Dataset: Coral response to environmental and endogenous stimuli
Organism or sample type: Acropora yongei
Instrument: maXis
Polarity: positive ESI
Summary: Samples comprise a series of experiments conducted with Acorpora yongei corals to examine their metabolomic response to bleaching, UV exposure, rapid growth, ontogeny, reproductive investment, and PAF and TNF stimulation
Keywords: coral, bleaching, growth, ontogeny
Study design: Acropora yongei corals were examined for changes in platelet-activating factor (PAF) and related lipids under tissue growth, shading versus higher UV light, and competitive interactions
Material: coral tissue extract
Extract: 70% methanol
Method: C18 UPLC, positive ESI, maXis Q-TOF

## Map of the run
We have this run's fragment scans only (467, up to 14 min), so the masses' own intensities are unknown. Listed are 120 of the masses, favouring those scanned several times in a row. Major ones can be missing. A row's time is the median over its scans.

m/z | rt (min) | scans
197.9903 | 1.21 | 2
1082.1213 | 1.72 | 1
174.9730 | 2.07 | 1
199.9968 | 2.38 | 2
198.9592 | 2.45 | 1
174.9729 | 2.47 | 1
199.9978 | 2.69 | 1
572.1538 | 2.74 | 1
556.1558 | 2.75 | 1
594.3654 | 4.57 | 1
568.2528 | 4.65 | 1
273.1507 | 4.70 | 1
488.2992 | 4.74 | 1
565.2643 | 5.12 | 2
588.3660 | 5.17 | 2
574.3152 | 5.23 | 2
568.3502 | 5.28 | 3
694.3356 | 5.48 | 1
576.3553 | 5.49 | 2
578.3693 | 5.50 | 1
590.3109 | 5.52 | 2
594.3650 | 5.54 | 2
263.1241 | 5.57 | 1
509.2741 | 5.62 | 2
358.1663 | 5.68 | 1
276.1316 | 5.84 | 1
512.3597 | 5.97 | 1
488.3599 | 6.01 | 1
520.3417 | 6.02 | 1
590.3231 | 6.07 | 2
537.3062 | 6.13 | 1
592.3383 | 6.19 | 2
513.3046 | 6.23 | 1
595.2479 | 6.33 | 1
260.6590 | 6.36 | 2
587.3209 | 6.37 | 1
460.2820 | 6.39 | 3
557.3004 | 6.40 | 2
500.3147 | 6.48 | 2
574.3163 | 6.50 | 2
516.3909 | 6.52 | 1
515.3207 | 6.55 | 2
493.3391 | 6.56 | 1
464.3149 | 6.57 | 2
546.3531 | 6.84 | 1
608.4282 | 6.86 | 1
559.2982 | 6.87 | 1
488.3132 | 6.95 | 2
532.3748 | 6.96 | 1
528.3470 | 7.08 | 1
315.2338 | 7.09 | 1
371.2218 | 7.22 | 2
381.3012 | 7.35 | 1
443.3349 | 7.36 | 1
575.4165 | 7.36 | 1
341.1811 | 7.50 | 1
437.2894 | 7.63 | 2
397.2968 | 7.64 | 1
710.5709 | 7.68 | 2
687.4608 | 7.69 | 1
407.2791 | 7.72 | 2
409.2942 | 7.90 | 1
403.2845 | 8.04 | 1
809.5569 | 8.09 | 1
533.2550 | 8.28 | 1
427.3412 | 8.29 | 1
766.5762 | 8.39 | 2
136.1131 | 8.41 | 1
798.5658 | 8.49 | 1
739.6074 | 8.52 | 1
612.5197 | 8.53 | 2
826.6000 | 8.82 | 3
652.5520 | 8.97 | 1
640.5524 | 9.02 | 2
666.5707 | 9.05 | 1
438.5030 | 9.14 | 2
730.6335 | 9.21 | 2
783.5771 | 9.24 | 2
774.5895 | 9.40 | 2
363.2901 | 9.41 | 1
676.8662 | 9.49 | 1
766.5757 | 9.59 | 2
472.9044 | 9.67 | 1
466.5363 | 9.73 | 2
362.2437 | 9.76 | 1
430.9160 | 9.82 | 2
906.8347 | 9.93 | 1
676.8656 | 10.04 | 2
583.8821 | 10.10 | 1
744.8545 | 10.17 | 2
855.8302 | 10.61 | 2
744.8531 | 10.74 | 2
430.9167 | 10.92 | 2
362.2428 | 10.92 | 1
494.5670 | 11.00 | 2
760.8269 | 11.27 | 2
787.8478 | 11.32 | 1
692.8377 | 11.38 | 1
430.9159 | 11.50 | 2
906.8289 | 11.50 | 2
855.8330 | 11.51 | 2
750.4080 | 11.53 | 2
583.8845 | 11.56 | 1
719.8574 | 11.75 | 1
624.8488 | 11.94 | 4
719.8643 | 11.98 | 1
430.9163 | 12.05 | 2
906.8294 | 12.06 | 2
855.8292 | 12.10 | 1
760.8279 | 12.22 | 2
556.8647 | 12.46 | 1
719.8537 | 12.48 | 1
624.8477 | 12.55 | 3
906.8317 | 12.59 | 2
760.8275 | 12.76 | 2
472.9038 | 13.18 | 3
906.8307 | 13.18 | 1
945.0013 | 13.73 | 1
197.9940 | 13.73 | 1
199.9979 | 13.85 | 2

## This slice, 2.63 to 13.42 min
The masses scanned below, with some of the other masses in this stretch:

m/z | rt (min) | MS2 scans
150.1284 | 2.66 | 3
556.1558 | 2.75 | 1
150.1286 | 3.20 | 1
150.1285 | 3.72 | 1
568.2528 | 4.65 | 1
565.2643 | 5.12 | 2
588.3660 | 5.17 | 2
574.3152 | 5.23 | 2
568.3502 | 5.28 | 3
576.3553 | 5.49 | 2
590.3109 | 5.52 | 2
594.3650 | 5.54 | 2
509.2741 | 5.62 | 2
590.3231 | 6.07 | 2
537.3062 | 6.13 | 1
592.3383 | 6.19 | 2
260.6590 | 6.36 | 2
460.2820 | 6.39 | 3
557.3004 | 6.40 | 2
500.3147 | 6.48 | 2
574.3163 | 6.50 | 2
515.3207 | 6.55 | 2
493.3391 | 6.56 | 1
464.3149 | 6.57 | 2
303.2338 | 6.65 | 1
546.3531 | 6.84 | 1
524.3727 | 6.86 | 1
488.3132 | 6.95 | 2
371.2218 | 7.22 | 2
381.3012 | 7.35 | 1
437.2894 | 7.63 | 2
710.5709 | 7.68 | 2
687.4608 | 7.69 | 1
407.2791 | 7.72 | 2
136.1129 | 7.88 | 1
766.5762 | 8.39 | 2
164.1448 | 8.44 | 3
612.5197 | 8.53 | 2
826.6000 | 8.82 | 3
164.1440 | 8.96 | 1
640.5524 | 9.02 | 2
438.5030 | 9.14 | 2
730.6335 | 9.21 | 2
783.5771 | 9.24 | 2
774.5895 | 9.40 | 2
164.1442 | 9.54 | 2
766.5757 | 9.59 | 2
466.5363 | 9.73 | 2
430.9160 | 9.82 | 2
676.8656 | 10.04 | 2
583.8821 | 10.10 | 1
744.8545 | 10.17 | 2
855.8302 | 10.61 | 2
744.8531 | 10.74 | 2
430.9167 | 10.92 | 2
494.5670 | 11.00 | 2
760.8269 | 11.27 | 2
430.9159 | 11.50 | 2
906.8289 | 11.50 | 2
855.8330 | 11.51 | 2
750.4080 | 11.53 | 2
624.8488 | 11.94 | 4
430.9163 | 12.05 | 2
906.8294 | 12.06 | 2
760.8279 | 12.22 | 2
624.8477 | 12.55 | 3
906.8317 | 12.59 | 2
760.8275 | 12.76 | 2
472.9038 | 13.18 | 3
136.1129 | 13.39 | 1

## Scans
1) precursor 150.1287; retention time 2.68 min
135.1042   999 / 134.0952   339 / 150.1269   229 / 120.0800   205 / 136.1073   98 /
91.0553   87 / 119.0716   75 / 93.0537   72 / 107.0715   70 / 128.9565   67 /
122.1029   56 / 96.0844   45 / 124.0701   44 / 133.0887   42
Ion formula probably C10H16N+. Confidence 0.90.
Peak formulas, by exact mass:
m/z 91.0553 C7H7+ (C3H9N lost)
m/z 120.0800 C8H10N+ (C2H6 lost)
m/z 134.0952 C9H12N+ (CH4 lost)
m/z 150.1269 C10H16N+ precursor

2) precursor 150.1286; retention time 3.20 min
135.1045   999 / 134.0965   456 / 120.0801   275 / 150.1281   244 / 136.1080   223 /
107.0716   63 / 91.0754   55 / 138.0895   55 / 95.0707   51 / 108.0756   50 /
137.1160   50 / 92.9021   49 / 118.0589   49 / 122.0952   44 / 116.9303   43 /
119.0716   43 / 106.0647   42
The ion is C10H16N+. Confidence 1.00.
Peak formulas, by exact mass:
m/z 106.0647 C7H8N+ (C3H8 lost)
m/z 120.0801 C8H10N+ (C2H6 lost)
m/z 122.0952 C8H12N+ (C2H4 lost)
m/z 134.0965 C9H12N+ (CH4 lost)
m/z 150.1281 C10H16N+ precursor

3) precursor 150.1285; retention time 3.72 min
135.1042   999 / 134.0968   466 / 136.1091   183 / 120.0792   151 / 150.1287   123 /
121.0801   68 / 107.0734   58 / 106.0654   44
The ion is C10H16N+. Confidence 1.00. Likely class: Pyridines and derivatives.
Peak formulas, by exact mass:
m/z 106.0654 C7H8N+ (C3H8 lost)
m/z 120.0792 C8H10N+ (C2H6 lost)
m/z 134.0968 C9H12N+ (CH4 lost)
m/z 150.1287 C10H16N+ precursor

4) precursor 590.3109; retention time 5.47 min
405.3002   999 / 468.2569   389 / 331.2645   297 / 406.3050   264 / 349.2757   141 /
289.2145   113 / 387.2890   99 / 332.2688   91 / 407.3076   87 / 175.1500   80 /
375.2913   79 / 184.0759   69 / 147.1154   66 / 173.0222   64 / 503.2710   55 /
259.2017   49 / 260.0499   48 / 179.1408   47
Ion formula probably C28H49NO10P+. Confidence 0.65.
Peak formulas, by exact mass:
m/z 147.1154 C11H15+
m/z 175.1500 C13H19+
m/z 184.0759 C12H10NO+
m/z 289.2145 C19H29O2+
m/z 331.2645 C22H35O2+
m/z 349.2757 C22H37O3+
m/z 375.2913 C24H39O3+
m/z 387.2890 C25H39O3+
m/z 405.3002 C25H41O4+

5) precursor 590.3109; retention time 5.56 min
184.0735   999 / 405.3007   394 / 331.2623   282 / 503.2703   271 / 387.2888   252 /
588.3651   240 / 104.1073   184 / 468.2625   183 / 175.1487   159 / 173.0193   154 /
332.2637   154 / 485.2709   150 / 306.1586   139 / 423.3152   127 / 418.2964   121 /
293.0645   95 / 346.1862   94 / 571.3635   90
Likely formula C28H48NO10P ([M+H]+, ion C28H49NO10P+). A better scan would help confirm this. Confidence 0.84.
Possible structures for C28H48NO10P [M+H]+ (probability):
CCCCCc1oc(C=CCCCCCCCCC(=O)OCC(O)COP(=O)(O)OCC(N)C(=O)O)c(C)c1C (in silico), p=13%
none of these, p=87%
Peak formulas, by exact mass:
m/z 104.1073 C5H14NO+
m/z 173.0193 C3H10O6P+
m/z 175.1487 C13H19+
m/z 331.2623 C22H35O2+
m/z 346.1862 C16H28NO7+
m/z 387.2888 C25H39O3+
m/z 405.3007 C25H41O4+
m/z 418.2964 C25H40NO4+
m/z 423.3152 C25H43O5+

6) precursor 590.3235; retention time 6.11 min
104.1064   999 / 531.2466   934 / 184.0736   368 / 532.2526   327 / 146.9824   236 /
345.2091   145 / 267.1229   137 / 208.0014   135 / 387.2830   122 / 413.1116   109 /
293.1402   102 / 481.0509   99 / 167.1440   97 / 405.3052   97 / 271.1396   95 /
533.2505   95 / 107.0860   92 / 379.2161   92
A weak lead: LPC 22:6, C30H50NO7P, [M+Na]+. A better scan would help confirm this. Confidence 0.58.
Peak formulas, by exact mass:
m/z 104.1064 C5H14NO+
m/z 107.0860 C8H11+
m/z 167.1440 C11H19O+
m/z 345.2091 C21H29O4+
m/z 531.2466 C27H41NaO7P+ (C3H9N lost)

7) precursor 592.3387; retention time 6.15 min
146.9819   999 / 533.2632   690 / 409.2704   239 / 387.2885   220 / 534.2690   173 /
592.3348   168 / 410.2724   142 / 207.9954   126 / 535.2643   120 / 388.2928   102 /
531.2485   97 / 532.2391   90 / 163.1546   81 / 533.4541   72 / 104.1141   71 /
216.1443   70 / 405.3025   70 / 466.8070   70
A weak lead: LPC 22:5, C30H52NO7P, [M+Na]+. Confidence 0.59.
Peak formulas, by exact mass:
m/z 146.9819 C2H5NaO4P+
m/z 533.2632 C27H43NaO7P+ (C3H9N lost)
m/z 592.3348 C30H52NNaO7P+ precursor

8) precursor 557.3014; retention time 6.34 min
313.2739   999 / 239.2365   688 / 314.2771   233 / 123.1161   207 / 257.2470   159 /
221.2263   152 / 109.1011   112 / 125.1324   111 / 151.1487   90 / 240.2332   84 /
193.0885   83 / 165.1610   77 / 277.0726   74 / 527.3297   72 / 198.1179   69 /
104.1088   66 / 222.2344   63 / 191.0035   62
A weak lead: SQMG 16:0, C25H48O11S, [M+H]+. Confidence 0.61.
Peak formulas, by exact mass:
m/z 109.1011 C8H13+
m/z 123.1161 C9H15+
m/z 125.1324 C9H17+
m/z 151.1487 C11H19+
m/z 193.0885 C8H17O3S+
m/z 221.2263 C16H29+
m/z 239.2365 C16H31O+
m/z 257.2470 C16H33O2+
m/z 313.2739 C19H37O3+

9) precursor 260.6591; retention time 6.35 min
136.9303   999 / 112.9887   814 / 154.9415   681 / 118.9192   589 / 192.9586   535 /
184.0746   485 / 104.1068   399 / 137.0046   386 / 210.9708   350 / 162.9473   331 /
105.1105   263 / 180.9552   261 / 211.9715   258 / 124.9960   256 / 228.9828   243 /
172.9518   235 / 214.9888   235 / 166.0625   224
Likely inorganic or metal-containing ion. A better scan would help confirm this. Confidence 0.75.

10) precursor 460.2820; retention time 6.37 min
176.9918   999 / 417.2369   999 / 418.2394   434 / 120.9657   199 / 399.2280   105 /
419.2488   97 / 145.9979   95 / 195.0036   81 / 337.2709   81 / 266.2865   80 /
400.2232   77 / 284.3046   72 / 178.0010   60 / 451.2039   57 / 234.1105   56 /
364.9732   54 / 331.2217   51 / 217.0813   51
A weak lead: LPE O-16:1, C21H44NO6P, [M+Na]+. Confidence 0.59.
Peak formulas, by exact mass:
m/z 145.9979 C2H6NNaO3P+
m/z 176.9918 C3H7NaO5P+
m/z 266.2865 C18H36N+
m/z 337.2709 C19H38NaO3+
m/z 399.2280 C19H37NaO5P+ (C2H7NO lost)
m/z 400.2232 C18H36NNaO5P+ (C3H8O lost)
m/z 417.2369 C19H39NaO6P+ (C2H5N lost)
m/z 419.2488 C19H41NaO6P+ (C2H3N lost)

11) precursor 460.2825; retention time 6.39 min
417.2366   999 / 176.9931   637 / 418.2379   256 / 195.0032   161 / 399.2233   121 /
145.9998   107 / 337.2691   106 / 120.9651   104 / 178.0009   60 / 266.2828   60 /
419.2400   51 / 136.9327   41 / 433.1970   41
A weak lead: LPE O-16:1, C21H44NO6P, [M+Na]+. Confidence 0.60.
Peak formulas, by exact mass:
m/z 145.9998 C4H5NO3P+
m/z 266.2828 C18H36N+
m/z 337.2691 C19H38NaO3+
m/z 399.2233 C19H37NaO5P+ (C2H7NO lost)
m/z 417.2366 C19H39NaO6P+ (C2H5N lost)

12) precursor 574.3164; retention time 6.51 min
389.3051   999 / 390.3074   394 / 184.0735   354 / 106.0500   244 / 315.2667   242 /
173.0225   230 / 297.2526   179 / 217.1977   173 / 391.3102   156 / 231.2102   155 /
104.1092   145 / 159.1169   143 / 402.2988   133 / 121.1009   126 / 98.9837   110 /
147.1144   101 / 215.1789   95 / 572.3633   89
A weak lead: LPS 22:4, C28H48NO9P, [M+H]+. Confidence 0.57.
Peak formulas, by exact mass:
m/z 98.9837 H4O4P+
m/z 106.0500 C3H8NO3+
m/z 121.1009 C9H13+
m/z 159.1169 C12H15+
m/z 215.1789 C16H23+
m/z 231.2102 C17H27+
m/z 315.2667 C22H35O+
m/z 389.3051 C25H41O3+
m/z 402.2988 C25H40NO3+

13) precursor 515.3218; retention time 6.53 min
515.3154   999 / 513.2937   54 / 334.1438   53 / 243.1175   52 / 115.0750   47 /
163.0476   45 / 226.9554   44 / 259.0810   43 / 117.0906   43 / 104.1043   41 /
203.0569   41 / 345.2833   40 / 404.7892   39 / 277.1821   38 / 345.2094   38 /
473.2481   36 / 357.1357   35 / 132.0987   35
Ion formula probably C25H48NaO9+. Another ion of the same compound would help confirm this.

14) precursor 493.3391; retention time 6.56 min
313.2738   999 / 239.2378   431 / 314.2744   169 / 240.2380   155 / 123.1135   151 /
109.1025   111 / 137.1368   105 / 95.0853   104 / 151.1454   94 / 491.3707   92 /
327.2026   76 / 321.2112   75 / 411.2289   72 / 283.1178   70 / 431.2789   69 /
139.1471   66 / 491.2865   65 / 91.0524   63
The ion is C25H49O9+. Confidence 0.90.
Peak formulas, by exact mass:
m/z 91.0524 C7H7+
m/z 95.0853 C7H11+
m/z 109.1025 C8H13+
m/z 139.1471 C10H19+
m/z 239.2378 C16H31O+
m/z 313.2738 C19H37O3+
m/z 327.2026 C14H31O8+

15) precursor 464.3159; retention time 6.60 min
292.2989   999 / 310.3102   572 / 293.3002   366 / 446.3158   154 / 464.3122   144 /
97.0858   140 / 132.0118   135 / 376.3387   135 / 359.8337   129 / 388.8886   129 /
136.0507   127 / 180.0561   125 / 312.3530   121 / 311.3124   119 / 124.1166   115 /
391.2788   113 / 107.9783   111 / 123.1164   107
Ion formula probably C23H47NO6P+. Confidence 0.53.
Peak formulas, by exact mass:
m/z 123.1164 C9H15+
m/z 292.2989 C20H38N+
m/z 310.3102 C20H40NO+
m/z 464.3122 C23H47NO6P+ precursor

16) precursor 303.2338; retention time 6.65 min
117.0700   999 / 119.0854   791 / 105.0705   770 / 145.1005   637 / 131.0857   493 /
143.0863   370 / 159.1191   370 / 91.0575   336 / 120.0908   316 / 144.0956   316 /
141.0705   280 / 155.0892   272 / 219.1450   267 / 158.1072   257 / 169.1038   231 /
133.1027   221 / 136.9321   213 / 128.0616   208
The ion is C20H31O2+. Confidence 0.99.
Possible structures for C20H30O2 [M+H]+ (probability):
Methyl-1-testosterone, CC12C=CC(=O)CC1CCC1C2CCC2(C)C1CCC2(C)O, p=6%
CC1CC2CC(O)C=CC2(C)C2CCC3(C)C(=O)CCC3C12, p=4%
none of these, p=90%
Peak formulas, by exact mass:
m/z 105.0705 C8H9+
m/z 117.0700 C9H9+
m/z 119.0854 C9H11+
m/z 131.0857 C10H11+
m/z 133.1027 C10H13+
m/z 141.0705 C11H9+
m/z 143.0863 C11H11+
m/z 145.1005 C11H13+

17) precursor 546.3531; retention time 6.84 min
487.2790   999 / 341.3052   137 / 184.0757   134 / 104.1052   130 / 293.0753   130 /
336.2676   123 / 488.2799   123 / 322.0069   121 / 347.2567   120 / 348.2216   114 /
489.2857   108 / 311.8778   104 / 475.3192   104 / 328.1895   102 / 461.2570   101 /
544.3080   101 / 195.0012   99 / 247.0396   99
A weak lead: LPC 18:0 or its isomer PC O-18:0, C26H54NO7P, [M+Na]+. Confidence 0.52.
Peak formulas, by exact mass:
m/z 104.1052 C5H14NO+
m/z 184.0757 C12H10NO+
m/z 328.1895 C13H31NO6P+
m/z 336.2676 C17H39NO3P+
m/z 341.3052 C21H41O3+
m/z 487.2790 C23H45NaO7P+ (C3H9N lost)

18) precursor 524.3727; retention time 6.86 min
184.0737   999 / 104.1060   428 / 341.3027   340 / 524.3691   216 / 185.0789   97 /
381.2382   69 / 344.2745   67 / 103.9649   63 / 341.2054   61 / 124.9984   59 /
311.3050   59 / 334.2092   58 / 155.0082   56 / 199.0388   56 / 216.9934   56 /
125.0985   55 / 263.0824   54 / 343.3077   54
Comes out with scan 17, and together they fit one molecule, C26H54NO7P, as [M+Na]+ there and [M+H]+ here. The ion is then C26H55NO7P+.
Peak formulas, by exact mass:
m/z 104.1060 C5H14NO+
m/z 124.9984 C2H6O4P+
m/z 341.2054 C15H34O6P+
m/z 341.3027 C21H41O3+
m/z 381.2382 C18H38O6P+
m/z 524.3691 C26H55NO7P+ precursor

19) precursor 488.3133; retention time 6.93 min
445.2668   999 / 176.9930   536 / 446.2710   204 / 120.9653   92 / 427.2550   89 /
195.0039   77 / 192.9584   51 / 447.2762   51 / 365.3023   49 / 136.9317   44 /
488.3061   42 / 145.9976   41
A weak lead: LPE O-18:1, C23H48NO6P, [M+Na]+. Confidence 0.69.
Peak formulas, by exact mass:
m/z 145.9976 C2H6NNaO3P+
m/z 365.3023 C21H42NaO3+
m/z 427.2550 C21H41NaO5P+ (C2H7NO lost)
m/z 445.2668 C21H43NaO6P+ (C2H5N lost)
m/z 488.3061 C23H48NNaO6P+ precursor

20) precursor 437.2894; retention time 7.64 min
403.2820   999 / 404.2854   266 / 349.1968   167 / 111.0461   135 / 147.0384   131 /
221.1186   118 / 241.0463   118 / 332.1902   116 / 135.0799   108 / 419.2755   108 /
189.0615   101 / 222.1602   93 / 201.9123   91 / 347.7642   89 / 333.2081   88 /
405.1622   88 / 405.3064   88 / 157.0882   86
Ion formula probably C25H41O6+.

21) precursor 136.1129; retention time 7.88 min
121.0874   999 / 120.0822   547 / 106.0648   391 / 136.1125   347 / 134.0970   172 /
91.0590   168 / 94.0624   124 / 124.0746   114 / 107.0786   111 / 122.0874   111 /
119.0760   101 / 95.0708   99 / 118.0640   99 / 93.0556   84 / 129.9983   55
The ion is C9H14N+. Confidence 1.00.
Peak formulas, by exact mass:
m/z 106.0648 C7H8N+ (C2H6 lost)
m/z 120.0822 C8H10N+ (CH4 lost)
m/z 136.1125 C9H14N+ precursor

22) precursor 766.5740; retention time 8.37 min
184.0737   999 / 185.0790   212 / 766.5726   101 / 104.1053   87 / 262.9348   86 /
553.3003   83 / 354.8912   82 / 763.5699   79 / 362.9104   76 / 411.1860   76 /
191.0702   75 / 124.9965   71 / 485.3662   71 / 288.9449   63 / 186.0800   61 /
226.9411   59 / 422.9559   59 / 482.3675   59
The ion is C44H81NO7P+. Confidence 0.99.
Peak formulas, by exact mass:
m/z 104.1053 C5H14NO+
m/z 191.0702 C11H11O3+
m/z 485.3662 C31H49O4+
m/z 766.5726 C44H81NO7P+ precursor

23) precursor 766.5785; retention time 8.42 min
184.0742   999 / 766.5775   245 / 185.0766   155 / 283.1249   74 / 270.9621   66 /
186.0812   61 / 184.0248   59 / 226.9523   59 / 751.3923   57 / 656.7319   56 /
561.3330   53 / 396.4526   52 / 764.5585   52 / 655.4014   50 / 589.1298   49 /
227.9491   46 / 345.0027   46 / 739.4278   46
Ion formula probably C44H81NO7P+. Confidence 0.86.
Peak formulas, by exact mass:
m/z 396.4526 C27H58N+
m/z 766.5775 C44H81NO7P+ precursor

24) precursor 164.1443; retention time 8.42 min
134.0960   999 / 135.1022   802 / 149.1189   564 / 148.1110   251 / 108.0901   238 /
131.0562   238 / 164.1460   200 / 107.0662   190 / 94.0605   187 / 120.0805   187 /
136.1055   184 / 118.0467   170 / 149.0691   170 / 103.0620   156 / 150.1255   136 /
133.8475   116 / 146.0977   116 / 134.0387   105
The ion is C11H18N+. A better scan would help confirm this. Some main peaks are unassigned, so the spectrum may be mixed.

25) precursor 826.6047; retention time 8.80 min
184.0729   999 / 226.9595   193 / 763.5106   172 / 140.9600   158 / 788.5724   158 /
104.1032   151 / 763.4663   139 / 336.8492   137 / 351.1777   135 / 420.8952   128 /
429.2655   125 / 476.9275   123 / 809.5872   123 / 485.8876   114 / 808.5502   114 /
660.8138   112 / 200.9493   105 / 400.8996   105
A weak lead: PC 38:4;O, C46H84NO9P, [M+H]+. A better scan would help confirm this. Confidence 0.69.
Peak formulas, by exact mass:
m/z 140.9600 CH2O6P+
m/z 184.0729 C5H15NO4P+
m/z 788.5724 C43H83NO9P+ (C3H2 lost)

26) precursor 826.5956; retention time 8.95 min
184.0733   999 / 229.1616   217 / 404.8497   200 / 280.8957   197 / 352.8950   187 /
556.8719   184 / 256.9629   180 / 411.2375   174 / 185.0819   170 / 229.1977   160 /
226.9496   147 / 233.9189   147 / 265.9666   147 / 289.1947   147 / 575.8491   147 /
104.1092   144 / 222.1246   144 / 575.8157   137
Ion formula probably C46H85NO9P+.

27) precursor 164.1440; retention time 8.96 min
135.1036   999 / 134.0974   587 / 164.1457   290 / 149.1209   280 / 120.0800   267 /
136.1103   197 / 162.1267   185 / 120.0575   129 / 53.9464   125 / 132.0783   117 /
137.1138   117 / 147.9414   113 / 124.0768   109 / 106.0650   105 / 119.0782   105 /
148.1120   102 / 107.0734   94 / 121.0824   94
Likely formula C11H17N ([M+H]+, ion C11H18N+). Confidence 0.94.
Peak formulas, by exact mass:
m/z 106.0650 C7H8N+ (C4H10 lost)
m/z 120.0800 C8H10N+ (C3H8 lost)
m/z 134.0974 C9H12N+ (C2H6 lost)
m/z 136.1103 C9H14N+ (C2H4 lost)
m/z 148.1120 C10H14N+ (CH4 lost)

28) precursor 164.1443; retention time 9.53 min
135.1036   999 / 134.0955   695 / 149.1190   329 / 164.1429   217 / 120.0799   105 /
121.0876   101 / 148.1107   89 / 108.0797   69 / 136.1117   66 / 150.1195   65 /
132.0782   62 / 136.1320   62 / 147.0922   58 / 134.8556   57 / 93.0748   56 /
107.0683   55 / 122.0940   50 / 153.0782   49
Likely formula C11H17N ([M+H]+, ion C11H18N+). Confidence 0.97.
Peak formulas, by exact mass:
m/z 108.0797 C7H10N+ (C4H8 lost)
m/z 120.0799 C8H10N+ (C3H8 lost)
m/z 134.0955 C9H12N+ (C2H6 lost)
m/z 136.1117 C9H14N+ (C2H4 lost)
m/z 148.1107 C10H14N+ (CH4 lost)
m/z 164.1429 C11H18N+ precursor

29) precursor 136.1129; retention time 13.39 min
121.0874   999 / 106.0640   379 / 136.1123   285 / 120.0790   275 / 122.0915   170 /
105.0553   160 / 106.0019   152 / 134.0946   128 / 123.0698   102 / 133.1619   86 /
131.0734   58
The ion is C9H14N+. Confidence 1.00. Likely class: Pyridines and derivatives.
Peak formulas, by exact mass:
m/z 106.0640 C7H8N+ (C2H6 lost)
m/z 120.0790 C8H10N+ (CH4 lost)
m/z 136.1123 C9H14N+ precursor

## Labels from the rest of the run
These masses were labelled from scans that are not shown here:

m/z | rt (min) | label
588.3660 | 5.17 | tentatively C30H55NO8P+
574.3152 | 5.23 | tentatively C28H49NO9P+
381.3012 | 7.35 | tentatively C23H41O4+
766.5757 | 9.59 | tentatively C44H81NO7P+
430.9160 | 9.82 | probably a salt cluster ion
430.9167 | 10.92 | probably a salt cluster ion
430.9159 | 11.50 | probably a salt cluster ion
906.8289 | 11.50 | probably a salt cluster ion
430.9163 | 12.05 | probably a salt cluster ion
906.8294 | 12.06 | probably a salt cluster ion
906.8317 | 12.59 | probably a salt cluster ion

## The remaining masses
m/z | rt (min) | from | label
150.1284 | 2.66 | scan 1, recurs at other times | tentatively C10H16N+ (perhaps background, or a peak's tail)
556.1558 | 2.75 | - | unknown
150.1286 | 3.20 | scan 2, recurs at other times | C10H16N+ (perhaps background, or a peak's tail)
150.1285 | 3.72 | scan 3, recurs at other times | C10H16N+ (perhaps background, or a peak's tail)
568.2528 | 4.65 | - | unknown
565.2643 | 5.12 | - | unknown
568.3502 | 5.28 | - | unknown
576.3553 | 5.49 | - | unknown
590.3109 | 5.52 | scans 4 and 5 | probably C28H48NO10P [M+H]+
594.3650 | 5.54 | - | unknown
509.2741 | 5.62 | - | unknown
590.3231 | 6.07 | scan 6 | tentatively LPC 22:6, C30H50NO7P [M+Na]+
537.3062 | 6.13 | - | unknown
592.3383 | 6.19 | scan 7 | tentatively LPC 22:5, C30H52NO7P [M+Na]+
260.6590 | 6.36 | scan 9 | probably an inorganic or metal-containing ion
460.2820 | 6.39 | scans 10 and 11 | tentatively LPE O-16:1, C21H44NO6P [M+Na]+
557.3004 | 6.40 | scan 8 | tentatively SQMG 16:0, C25H48O11S [M+H]+
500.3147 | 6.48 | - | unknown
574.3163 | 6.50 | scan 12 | tentatively LPS 22:4, C28H48NO9P [M+H]+
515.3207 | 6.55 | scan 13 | tentatively C25H48NaO9+
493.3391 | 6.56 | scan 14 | C25H49O9+
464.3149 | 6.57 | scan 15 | tentatively C23H47NO6P+
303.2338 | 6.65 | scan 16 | C20H31O2+
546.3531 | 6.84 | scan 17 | tentatively LPC 18:0 or its isomer PC O-18:0, C26H54NO7P [M+Na]+
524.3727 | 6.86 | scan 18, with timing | probably [M+H]+ of the molecule that gives 546.3531 (tentatively LPC 18:0 or its isomer PC O-18:0)
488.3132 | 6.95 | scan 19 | tentatively LPE O-18:1, C23H48NO6P [M+Na]+
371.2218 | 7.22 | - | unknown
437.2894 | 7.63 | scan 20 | tentatively C25H41O6+
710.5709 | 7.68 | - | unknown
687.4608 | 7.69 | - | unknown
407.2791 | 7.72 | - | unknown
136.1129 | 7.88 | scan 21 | C9H14N+
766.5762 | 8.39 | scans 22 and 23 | C44H81NO7P+
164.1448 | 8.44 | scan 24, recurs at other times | probably C11H18N+ (the spectrum may be mixed) (perhaps background, or a peak's tail)
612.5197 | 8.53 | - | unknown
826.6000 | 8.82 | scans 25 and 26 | tentatively PC 38:4;O, C46H84NO9P [M+H]+
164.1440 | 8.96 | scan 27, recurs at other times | probably C11H17N [M+H]+ (perhaps background, or a peak's tail)
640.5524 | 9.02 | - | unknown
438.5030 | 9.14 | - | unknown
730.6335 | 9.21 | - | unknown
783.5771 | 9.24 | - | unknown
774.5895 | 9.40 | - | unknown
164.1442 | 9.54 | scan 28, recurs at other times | probably C11H17N [M+H]+ (perhaps background, or a peak's tail)
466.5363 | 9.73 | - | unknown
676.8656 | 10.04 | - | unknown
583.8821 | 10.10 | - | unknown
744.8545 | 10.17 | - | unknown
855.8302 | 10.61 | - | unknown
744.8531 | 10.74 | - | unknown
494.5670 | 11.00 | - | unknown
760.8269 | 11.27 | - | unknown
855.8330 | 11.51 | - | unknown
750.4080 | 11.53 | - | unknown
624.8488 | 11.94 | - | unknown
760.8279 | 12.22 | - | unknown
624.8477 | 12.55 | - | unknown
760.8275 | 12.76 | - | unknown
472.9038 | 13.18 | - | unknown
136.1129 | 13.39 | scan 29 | C9H14N+

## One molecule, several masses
- At 6.84 min, 2 masses probably come from one molecule, tentatively LPC 18:0 or its isomer PC O-18:0 (C26H54NO7P): 546.3531 [M+Na]+ and 524.3727 [M+H]+.